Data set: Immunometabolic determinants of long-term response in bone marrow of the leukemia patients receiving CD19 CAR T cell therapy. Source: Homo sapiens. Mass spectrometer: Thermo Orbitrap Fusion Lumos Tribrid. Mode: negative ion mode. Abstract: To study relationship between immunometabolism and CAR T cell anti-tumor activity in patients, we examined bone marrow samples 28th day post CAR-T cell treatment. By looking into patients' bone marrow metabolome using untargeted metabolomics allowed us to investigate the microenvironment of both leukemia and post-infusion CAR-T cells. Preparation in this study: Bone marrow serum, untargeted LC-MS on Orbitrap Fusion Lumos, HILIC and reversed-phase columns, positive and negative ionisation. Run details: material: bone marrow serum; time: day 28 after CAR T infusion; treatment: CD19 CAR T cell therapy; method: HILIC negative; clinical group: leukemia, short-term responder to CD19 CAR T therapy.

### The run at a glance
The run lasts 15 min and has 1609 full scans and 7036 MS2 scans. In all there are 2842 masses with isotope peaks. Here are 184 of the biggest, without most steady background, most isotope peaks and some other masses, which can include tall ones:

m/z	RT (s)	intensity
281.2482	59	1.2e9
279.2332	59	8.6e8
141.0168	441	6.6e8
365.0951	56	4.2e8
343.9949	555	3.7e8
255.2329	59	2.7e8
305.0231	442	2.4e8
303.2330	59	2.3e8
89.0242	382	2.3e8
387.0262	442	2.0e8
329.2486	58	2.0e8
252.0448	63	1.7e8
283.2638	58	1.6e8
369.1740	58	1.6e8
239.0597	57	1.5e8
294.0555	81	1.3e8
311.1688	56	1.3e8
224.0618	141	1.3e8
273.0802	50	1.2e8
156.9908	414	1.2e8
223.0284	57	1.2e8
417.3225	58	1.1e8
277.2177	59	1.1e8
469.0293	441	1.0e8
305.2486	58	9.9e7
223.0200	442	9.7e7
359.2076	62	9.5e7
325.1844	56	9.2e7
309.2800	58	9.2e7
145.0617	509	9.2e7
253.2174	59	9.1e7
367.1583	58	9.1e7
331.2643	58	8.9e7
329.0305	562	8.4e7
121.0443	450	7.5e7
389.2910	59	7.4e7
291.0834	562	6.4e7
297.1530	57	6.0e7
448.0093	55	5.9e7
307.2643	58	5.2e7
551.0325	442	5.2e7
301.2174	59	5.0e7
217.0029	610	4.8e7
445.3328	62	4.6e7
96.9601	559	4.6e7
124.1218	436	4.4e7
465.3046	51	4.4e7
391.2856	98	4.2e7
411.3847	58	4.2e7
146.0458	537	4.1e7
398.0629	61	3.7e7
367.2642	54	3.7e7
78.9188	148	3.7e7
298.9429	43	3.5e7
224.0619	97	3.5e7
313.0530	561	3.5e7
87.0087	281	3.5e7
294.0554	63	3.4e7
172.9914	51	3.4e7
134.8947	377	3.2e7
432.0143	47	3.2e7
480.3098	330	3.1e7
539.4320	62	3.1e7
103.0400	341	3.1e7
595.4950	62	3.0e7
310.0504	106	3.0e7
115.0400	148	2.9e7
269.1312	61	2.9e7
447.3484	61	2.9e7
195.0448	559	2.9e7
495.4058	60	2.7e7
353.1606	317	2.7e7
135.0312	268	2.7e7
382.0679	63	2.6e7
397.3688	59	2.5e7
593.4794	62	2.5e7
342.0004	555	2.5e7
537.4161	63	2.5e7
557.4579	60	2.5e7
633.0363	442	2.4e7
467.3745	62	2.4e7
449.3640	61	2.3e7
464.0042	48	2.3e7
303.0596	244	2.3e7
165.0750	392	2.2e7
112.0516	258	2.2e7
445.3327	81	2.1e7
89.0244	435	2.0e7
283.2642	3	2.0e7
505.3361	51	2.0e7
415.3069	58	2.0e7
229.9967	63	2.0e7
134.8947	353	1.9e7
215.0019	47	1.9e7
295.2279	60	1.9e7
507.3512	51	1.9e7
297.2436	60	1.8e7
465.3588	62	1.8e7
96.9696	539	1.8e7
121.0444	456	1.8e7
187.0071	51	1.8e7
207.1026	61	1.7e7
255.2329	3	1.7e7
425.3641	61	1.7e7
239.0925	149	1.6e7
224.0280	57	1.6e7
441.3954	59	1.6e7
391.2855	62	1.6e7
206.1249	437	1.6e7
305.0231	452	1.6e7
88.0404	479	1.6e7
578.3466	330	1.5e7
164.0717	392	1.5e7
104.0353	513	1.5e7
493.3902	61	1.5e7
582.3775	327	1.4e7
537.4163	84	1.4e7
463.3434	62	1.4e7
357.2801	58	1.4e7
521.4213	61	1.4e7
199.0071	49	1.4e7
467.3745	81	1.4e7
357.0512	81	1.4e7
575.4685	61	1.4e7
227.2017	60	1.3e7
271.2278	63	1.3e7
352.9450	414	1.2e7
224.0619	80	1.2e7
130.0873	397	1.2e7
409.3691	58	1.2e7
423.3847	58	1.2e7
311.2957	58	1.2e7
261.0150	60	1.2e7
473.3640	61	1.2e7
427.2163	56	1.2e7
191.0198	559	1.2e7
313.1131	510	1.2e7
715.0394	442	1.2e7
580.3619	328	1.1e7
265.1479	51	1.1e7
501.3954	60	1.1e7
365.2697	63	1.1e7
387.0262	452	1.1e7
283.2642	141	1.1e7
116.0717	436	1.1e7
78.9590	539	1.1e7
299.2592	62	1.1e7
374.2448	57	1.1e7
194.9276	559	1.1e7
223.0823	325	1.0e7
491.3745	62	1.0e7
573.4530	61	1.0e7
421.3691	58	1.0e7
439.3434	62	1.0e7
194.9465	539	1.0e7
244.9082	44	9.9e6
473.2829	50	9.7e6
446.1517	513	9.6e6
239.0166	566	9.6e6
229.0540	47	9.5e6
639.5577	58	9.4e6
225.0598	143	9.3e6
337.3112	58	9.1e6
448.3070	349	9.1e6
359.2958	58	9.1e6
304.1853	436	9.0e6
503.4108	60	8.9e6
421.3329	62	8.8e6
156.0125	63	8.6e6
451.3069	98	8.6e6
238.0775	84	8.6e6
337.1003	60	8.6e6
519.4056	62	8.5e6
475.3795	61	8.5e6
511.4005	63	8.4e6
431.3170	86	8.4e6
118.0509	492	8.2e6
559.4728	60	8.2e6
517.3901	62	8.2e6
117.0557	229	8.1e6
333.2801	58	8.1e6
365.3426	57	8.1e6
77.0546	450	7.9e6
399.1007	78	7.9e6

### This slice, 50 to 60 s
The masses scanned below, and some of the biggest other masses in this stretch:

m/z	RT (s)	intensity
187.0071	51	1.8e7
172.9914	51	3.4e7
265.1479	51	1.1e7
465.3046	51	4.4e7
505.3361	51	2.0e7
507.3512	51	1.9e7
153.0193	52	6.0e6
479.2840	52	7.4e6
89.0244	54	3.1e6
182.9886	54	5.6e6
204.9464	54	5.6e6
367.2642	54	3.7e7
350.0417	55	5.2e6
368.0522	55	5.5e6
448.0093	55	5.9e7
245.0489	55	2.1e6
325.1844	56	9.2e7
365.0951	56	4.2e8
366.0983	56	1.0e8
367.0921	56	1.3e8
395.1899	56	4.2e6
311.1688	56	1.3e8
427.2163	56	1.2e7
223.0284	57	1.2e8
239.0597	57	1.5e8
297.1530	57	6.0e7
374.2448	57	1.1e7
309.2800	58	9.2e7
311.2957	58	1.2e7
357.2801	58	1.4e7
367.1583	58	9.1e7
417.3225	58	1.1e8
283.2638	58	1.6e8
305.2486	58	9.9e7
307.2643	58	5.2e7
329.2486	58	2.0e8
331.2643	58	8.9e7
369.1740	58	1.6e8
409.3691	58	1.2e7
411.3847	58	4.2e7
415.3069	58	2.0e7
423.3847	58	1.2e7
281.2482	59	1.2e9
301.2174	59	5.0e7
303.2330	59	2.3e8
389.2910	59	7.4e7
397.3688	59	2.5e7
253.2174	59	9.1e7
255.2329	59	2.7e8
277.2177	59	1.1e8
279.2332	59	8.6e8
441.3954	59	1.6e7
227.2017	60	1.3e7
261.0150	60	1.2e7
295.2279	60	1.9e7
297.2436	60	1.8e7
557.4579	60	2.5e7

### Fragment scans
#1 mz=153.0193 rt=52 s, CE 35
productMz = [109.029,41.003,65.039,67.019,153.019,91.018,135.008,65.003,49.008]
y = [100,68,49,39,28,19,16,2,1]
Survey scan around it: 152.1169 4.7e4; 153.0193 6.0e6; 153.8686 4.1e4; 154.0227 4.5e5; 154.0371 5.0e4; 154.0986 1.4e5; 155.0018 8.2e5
C7H5O4-; most likely C7H6O4 as [M-H]-. No structure assigned. (p = 1.00). Likely class: Benzene and substituted derivatives.
Fragment ions: 41.003: C2HO-; 65.039: C5H5- loss of C2O4; 67.019: C4H3O- loss of C3H2O3; 109.029: C6H5O2- loss of CO2; 153.019: precursor

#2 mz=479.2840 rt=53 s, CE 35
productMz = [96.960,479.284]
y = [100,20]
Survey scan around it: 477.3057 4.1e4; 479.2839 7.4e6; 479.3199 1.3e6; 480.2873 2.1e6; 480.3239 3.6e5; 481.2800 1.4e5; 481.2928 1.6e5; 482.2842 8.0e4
C27H43O5S-; most likely C27H44O5S as [M-H]-. No structure assigned. (p = 0.73). Likely class: Steroids and steroid derivatives. A better scan would help confirm this.
Ranked candidates for C27H44O5S [M-H]-: 10% CC(C)CCCC(C)C1CCC2C3C(=O)C=C4CC(OS(=O)(=O)O)CCC4(C)C3CCC12C; 4% CC(CCCC(C)C1CCC2C3=CCC4CC(=O)CCC4(C)C3CCC21C)COS(=O)(=O)O; 4% C=C1CCC(O)CC1=CC=C1CCCC2(C)C1CCC2C(C)CCCC(C)(C)OS(=O)(=O)O; 82% none of these
Fragment ions: 96.960: HO4S-; 479.284: precursor

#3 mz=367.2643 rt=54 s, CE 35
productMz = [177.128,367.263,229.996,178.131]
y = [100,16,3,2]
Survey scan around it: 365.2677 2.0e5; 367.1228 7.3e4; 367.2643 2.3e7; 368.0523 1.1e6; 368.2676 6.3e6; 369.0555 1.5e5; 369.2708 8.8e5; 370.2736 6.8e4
Tentatively 2,2'-Methylenebis(6-tert-butyl-4-ethylphenol), CCc1cc(Cc2cc(CC)cc(C(C)(C)C)c2O)c(O)c(C(C)(C)C)c1 or a related isomer (C25H36O2, [M-H]-). (p = 0.53). Likely class: Benzene and substituted derivatives.
Ranked candidates for C25H36O2 [M-H]-: 46% 2,2'-Methylenebis(6-tert-butyl-4-ethylphenol), CCc1cc(Cc2cc(CC)cc(C(C)(C)C)c2O)c(O)c(C(C)(C)C)c1; 13% CCc1cc(C(C)(C)C)cc(Cc2cc(C(C)(C)C)cc(CC)c2O)c1O; 6% CCc1cc(O)c(Cc2c(O)cc(CC)cc2C(C)(C)C)c(C(C)(C)C)c1; 6% CCc1ccc(O)c(Cc2c(O)ccc(CC)c2C(C)(C)C)c1C(C)(C)C; 4% CC(C)c1cc(Cc2cc(C(C)C)cc(C(C)C)c2O)c(O)c(C(C)C)c1; 25% none of these
Fragment ions: 177.128: C12H17O-; 367.263: precursor

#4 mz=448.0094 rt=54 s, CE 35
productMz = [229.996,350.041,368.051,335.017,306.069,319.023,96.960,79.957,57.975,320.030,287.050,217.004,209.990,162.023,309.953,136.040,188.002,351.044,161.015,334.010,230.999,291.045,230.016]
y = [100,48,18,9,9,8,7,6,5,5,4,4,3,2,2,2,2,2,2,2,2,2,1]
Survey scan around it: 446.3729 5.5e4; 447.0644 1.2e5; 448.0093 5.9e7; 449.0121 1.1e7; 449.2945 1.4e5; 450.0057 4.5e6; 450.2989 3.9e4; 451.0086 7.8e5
Tentatively COc1c(OS(=O)(=O)O)ccnc1CS(=O)c1nc2ccc(OC(F)F)cc2[nH]1 or a related isomer (C15H13F2N3O7S2, [M-H]-). (p = 0.53). Likely class: Benzimidazoles.
Ranked candidates for C15H13F2N3O7S2 [M-H]-: 41% COc1c(OS(=O)(=O)O)ccnc1CS(=O)c1nc2ccc(OC(F)F)cc2[nH]1; 59% none of these
Fragment ions: 57.975: CNS-; 96.960: HO4S-; 306.069: C14H10F2N3O3-; 368.051: C15H12F2N3O4S- loss of SO3

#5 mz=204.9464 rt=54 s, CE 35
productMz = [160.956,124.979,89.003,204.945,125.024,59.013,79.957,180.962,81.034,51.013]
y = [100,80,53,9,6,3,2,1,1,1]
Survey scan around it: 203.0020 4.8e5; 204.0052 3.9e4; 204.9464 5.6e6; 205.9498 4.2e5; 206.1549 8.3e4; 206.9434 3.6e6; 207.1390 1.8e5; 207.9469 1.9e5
Composition C7H3Cl2O3-; not identified further. (p = 1.00). Likely class: Benzene and substituted derivatives.
Fragment ions: 160.956: C6H3Cl2O- loss of CO2; 204.945: precursor

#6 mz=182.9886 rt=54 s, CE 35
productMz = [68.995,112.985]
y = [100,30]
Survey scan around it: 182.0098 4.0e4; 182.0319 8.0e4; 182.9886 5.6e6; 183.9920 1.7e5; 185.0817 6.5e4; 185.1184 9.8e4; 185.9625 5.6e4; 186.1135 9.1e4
Composition C3HF6O2-; not identified further. (p = 0.93). Likely class: Organooxygen compounds. A better scan would help confirm this.
Fragment ions: 68.995: CF3-; 112.985: C2F3O2- loss of CHF3

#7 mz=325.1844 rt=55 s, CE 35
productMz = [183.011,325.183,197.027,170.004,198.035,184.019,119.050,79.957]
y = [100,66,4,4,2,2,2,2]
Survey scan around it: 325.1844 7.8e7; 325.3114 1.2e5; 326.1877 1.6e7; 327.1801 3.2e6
Tentatively 4-dodecan-6-ylbenzenesulfonic acid, CCCCCCC(CCCCC)c1ccc(S(=O)(=O)O)cc1 or a related isomer (C18H30O3S, [M-H]-). (p = 0.52). Likely class: Benzene and substituted derivatives.
Fragment ions: 183.011: C8H7O3S-; 197.027: C9H9O3S-; 325.183: precursor

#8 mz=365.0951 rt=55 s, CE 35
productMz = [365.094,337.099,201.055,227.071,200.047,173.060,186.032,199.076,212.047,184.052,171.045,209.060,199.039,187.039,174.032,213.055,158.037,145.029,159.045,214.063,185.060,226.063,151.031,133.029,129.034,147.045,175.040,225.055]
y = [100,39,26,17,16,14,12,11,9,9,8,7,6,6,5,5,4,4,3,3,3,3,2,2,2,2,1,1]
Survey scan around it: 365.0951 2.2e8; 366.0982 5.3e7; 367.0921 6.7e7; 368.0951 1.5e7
Level 2: Atovaquone | C22H19ClO3 | [M-H]- | O=C1C(=O)c2ccccc2C(O)=C1C1CCC(c2ccc(Cl)cc2)CC1. Belongs to Benzenoids / Naphthalenes.
Fragment ions: 145.029: C9H5O2-; 158.037: C10H6O2-•; 171.045: C11H7O2-; 173.060: C11H9O2-; 174.032: C10H6O3-•; 184.052: C12H8O2-•; 185.060: C12H9O2-; 186.032: C11H6O3-•; 199.039: C12H7O3-; 199.076: C13H11O2-; 200.047: C12H8O3-•; 201.055: C12H9O3-; 209.060: C14H9O2-; 212.047: C13H8O3-•; 213.055: C13H9O3-; 227.071: C14H11O3-; 337.099: C21H18ClO2- loss of CO; 365.094: precursor

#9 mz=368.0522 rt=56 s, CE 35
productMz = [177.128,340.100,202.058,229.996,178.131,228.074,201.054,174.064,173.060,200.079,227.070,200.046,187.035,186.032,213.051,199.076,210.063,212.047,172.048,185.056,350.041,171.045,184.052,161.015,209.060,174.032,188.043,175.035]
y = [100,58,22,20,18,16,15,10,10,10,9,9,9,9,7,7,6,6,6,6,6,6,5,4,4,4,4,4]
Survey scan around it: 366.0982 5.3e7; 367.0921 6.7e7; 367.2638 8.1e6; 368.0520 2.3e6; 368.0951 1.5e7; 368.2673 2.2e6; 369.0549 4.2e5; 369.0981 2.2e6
Comes out with scan 4, which has this ion among its fragments, so it may be a piece broken off in the ion source. Going by this scan only: Ion formula probably C15H12F2N3O4S-. Possibly formed in the source. The spectrum may be mixed.

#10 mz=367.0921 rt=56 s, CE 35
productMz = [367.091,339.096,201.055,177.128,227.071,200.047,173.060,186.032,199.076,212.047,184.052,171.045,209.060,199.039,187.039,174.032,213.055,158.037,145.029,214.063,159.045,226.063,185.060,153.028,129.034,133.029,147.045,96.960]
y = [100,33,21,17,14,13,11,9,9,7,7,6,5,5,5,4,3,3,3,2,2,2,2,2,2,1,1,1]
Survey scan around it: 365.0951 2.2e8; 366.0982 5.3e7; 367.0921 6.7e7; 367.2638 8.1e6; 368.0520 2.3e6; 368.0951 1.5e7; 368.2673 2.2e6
Ion formula probably C22H18ClO3-. The selected precursor is its M+2 isotope peak. (p = 0.86)

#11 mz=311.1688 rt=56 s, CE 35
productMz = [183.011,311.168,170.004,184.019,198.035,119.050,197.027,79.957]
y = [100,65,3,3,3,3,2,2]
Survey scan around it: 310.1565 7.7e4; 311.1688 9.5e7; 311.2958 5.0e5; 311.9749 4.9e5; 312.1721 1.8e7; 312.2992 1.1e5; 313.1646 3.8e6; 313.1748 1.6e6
C17H27O3S-; most likely C17H28O3S as [M-H]-. No structure assigned. (p = 0.99). Likely class: Benzene and substituted derivatives.
Ranked candidates for C17H28O3S [M-H]-: 13% 4-undecan-3-ylbenzenesulfonic acid, CCCCCCCCC(CC)c1ccc(S(=O)(=O)O)cc1; 11% 4-undecan-6-ylbenzenesulfonic acid, CCCCCC(CCCCC)c1ccc(S(=O)(=O)O)cc1; 7% C11-LAS, CCCCCCC(CCCC)c1ccc(S(=O)(=O)O)cc1; 7% 4-undecan-2-ylbenzenesulfonic acid, CCCCCCCCCC(C)c1ccc(S(=O)(=O)O)cc1; 62% none of these
Fragment ions: 183.011: C8H7O3S-; 311.168: precursor

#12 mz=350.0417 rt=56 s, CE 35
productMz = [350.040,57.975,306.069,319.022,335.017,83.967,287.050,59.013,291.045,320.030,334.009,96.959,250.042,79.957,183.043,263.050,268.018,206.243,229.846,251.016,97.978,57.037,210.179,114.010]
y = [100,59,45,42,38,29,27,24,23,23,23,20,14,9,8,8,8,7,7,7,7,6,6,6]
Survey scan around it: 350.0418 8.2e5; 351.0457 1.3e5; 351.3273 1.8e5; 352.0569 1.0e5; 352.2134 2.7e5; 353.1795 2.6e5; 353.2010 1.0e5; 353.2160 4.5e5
Comes out with scan 4, whose fragments include this mass, so it may be a piece formed before the scan. From this scan alone: Level 4: C15H10F2N3O3S-.
Fragment ions: 57.975: CNS-; 59.013: C2H3O2-; 83.967: C3OS-•; 114.010: C3HFN3O-; 183.043: C12H7O2-; 250.042: C11H6F2N3O2- loss of C4H4OS; 251.016: C10H6FN3O2S-•; 263.050: C14H9F2O3- loss of CHN3S; 287.050: C14H7F2N3O2-•; 291.045: C13H7F2N3O3-•; 306.069: C14H10F2N3O3- loss of CS; 319.022: C14H7F2N3O2S-•; 320.030: C14H8F2N3O2S- loss of CH2O; 334.009: C14H6F2N3O3S- loss of CH4; 335.017: C14H7F2N3O3S-•; 350.040: precursor

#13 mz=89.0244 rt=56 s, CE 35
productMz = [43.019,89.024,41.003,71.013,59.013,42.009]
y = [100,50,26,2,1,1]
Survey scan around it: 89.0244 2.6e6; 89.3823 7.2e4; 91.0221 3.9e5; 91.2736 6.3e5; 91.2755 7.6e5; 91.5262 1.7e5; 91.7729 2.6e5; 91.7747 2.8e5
Composition C3H5O3-; not identified further. (p = 1.00).
Fragment ions: 41.003: C2HO- loss of CH4O2; 43.019: C2H3O- loss of CH2O2; 89.024: precursor

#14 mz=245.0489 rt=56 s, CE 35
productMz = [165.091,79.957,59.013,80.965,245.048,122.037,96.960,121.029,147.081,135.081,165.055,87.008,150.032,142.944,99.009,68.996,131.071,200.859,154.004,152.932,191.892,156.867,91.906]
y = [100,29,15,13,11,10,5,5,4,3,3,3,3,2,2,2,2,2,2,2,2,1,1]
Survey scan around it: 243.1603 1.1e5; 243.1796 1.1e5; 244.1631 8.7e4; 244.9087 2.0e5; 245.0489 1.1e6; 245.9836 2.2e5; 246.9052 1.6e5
C10H13O5S-; most likely C10H14O5S as [M-H]-. No structure assigned. (p = 0.96). Likely class: Organic sulfuric acids and derivatives.
Ranked candidates for C10H14O5S [M-H]-: 28% (3-tert-butyl-4-hydroxyphenyl) hydrogen sulfate, CC(C)(C)c1cc(OS(=O)(=O)O)ccc1O; 6% (2-tert-butyl-4-hydroxyphenyl) hydrogen sulfate, CC(C)(C)c1cc(O)ccc1OS(=O)(=O)O (in silico); 66% none of these
Fragment ions: 59.013: C2H3O2-; 80.965: HO3S-; 96.960: HO4S-; 121.029: C7H5O2-; 147.081: C10H11O- loss of H2O4S; 165.091: C10H13O2- loss of SO3; 245.048: precursor

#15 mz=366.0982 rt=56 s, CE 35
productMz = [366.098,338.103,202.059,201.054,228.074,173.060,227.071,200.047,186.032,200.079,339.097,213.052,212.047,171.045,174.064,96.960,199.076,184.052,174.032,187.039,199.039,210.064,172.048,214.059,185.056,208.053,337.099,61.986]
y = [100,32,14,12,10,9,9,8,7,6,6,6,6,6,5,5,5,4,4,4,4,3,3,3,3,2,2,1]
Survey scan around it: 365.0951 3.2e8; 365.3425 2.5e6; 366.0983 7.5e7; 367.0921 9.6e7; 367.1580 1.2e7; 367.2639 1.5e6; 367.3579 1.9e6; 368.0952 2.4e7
Composition C22H18ClO3-; not identified further. The selected precursor is its M+1 isotope peak.

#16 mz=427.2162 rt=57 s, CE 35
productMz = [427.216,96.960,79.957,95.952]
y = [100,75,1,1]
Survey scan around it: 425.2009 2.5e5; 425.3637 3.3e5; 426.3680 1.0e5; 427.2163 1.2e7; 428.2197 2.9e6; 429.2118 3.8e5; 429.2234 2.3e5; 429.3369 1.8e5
C22H35O6S-; most likely C22H36O6S as [M-H]-. No structure assigned. (p = 0.79).
Fragment ions: 96.960: HO4S-; 427.216: precursor

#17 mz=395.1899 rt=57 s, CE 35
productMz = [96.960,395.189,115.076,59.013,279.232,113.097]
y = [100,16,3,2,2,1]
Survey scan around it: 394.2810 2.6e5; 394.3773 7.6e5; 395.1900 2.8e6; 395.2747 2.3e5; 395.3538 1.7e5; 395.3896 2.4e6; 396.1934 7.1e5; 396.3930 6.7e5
[M-H]- of C21H32O5S, probably pregnenolone sulfate, CC(=O)C1CCC2C3CC=C4CC(OS(=O)(=O)O)CCC4(C)C3CCC12C. (p = 0.78) Likely class: Steroids and steroid derivatives. The spectrum may be mixed.
Ranked candidates for C21H32O5S [M-H]-: 78% pregnenolone sulfate, CC(=O)C1CCC2C3CC=C4CC(OS(=O)(=O)O)CCC4(C)C3CCC12C; 22% none of these
Fragment ions: 96.960: HO4S- hydrogen sulfate; 395.189: precursor

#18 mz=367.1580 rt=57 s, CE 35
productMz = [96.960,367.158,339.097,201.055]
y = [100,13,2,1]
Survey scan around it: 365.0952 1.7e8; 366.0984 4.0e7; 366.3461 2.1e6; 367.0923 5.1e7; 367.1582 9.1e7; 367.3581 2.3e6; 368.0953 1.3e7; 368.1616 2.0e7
Tentatively dehydroepiandrosterone sulfate, CC12CCC3C(CC=C4CC(OS(=O)(=O)O)CCC43C)C1CCC2=O (C19H28O5S, [M-H]-). (p = 0.65). Likely class: Steroids and steroid derivatives.
Ranked candidates for C19H28O5S [M-H]-: 65% dehydroepiandrosterone sulfate, CC12CCC3C(CC=C4CC(OS(=O)(=O)O)CCC43C)C1CCC2=O; 5% CC1CC2C(CC=C3CC(OS(=O)(=O)O)CCC32C)C2CCC(=O)C12; 4% CC12CCCCC1=CCC1C2CCC2(COS(=O)(=O)O)C(=O)CCC12; 26% none of these
Fragment ions: 96.960: HO4S-; 367.158: precursor

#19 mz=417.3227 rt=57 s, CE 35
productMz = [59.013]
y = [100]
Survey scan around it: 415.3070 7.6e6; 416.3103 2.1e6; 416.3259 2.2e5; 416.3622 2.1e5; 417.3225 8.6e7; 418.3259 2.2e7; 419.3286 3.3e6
Composition C23H45O6-; not identified further. A better scan would help confirm this. (p = 0.92).
Fragment ions: 59.013: C2H3O2-

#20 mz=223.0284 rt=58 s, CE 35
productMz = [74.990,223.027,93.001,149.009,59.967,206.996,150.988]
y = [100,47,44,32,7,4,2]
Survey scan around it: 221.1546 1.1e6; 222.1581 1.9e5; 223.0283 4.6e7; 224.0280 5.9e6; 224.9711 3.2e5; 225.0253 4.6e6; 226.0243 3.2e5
Level 4: C7H12O6S | [M-H]-.
Fragment ions: 74.990: C2H3OS-; 93.001: C2H5O2S-; 149.009: C4H5O6- loss of C3H6S; 223.027: precursor

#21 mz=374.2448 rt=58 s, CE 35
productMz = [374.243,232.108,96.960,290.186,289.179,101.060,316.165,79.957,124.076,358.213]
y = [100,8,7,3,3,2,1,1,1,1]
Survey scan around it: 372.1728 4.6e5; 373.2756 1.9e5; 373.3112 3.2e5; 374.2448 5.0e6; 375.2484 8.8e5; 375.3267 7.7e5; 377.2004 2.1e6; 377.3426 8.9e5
Ion formula probably C21H32N3O3-. (p = 0.85).
Fragment ions: 101.060: C5H9O2-; 124.076: C7H10NO-; 232.108: C12H14N3O2-; 290.186: C16H24N3O2- loss of C5H8O; 316.165: C17H22N3O3- loss of C4H10; 358.213: C20H28N3O3- loss of CH4; 374.243: precursor

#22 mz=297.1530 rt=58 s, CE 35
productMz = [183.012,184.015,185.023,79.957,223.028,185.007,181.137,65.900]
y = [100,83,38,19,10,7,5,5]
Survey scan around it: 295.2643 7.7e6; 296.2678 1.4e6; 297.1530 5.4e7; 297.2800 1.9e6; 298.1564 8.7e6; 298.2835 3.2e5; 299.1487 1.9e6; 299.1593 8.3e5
C16H25O3S-; most likely C16H26O3S as [M-H]-. No structure assigned. Much of the strong signal is not assigned to this ion.

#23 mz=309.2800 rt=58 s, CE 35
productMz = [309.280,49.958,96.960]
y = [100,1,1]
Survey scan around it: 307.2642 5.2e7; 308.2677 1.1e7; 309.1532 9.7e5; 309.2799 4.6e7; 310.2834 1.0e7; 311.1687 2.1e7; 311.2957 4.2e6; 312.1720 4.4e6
Ion formula probably C20H37O2-. A better scan would help confirm this.

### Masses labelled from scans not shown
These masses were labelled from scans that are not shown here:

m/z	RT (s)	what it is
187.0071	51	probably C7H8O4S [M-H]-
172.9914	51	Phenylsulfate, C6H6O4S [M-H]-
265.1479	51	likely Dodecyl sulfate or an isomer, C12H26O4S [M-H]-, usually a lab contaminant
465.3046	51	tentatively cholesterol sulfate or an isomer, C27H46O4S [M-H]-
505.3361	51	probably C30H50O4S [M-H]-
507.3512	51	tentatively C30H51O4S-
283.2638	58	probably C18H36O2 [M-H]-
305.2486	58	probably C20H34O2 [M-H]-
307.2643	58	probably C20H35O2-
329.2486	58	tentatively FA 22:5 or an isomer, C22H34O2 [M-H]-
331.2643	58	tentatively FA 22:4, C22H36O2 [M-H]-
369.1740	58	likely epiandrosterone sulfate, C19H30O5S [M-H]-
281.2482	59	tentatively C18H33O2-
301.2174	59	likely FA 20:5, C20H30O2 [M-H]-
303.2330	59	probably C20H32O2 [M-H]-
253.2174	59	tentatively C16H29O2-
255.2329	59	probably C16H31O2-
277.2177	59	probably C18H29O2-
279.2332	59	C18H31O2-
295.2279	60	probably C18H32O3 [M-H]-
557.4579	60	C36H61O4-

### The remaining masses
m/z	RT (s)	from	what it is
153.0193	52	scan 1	probably C7H6O4 [M-H]-
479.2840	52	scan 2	probably C27H44O5S [M-H]-
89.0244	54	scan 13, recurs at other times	C3H5O3- (perhaps background, or a peak's tail)
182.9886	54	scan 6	probably C3HF6O2-
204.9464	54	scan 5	C7H3Cl2O3-
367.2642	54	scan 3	tentatively 2,2'-Methylenebis(6-tert-butyl-4-ethylphenol) or an isomer, C25H36O2 [M-H]-, usually a lab contaminant
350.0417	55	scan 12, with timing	C15H10F2N3O3S-, probably an in-source fragment of the molecule that gives 448.0093 (C15H13F2N3O7S2)
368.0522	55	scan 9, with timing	C15H12F2N3O4S-, probably an in-source fragment of the molecule that gives 448.0093 (C15H13F2N3O7S2)
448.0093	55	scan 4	tentatively COc1c(OS(=O)(=O)O)ccnc1CS(=O)c1nc2ccc(OC(F)F)cc2[nH]1 or an isomer, C15H13F2N3O7S2 [M-H]-
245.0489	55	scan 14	probably C10H14O5S [M-H]-
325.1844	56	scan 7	tentatively 4-dodecan-6-ylbenzenesulfonic acid or an isomer, C18H30O3S [M-H]-, usually a lab contaminant
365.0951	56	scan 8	putatively Atovaquone, C22H19ClO3 [M-H]-
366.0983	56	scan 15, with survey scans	probably an isotope peak of 365.0951
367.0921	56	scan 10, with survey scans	probably an isotope peak of 365.0951
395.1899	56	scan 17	likely pregnenolone sulfate, C21H32O5S [M-H]- (the spectrum may be mixed)
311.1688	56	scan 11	probably C17H28O3S [M-H]-
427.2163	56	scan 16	probably C22H36O6S [M-H]-
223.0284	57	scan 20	probably C7H12O6S [M-H]-
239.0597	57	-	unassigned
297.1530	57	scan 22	probably C16H26O3S [M-H]- (the spectrum may be mixed)
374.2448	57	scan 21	tentatively C21H32N3O3-
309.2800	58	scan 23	tentatively C20H37O2-
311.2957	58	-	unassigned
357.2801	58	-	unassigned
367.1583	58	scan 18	tentatively dehydroepiandrosterone sulfate, C19H28O5S [M-H]-
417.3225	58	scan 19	probably C23H45O6-
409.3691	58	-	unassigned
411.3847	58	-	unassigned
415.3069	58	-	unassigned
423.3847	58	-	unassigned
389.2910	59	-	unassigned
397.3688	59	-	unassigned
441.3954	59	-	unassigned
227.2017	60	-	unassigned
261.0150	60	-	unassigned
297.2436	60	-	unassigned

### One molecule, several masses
- At 55 s, 3 masses probably come from one molecule, tentatively COc1c(OS(=O)(=O)O)ccnc1CS(=O)c1nc2ccc(OC(F)F)cc2[nH]1 or an isomer (C15H13F2N3O7S2): 448.0093 [M-H]-, 350.0417 fragment and 368.0522 fragment.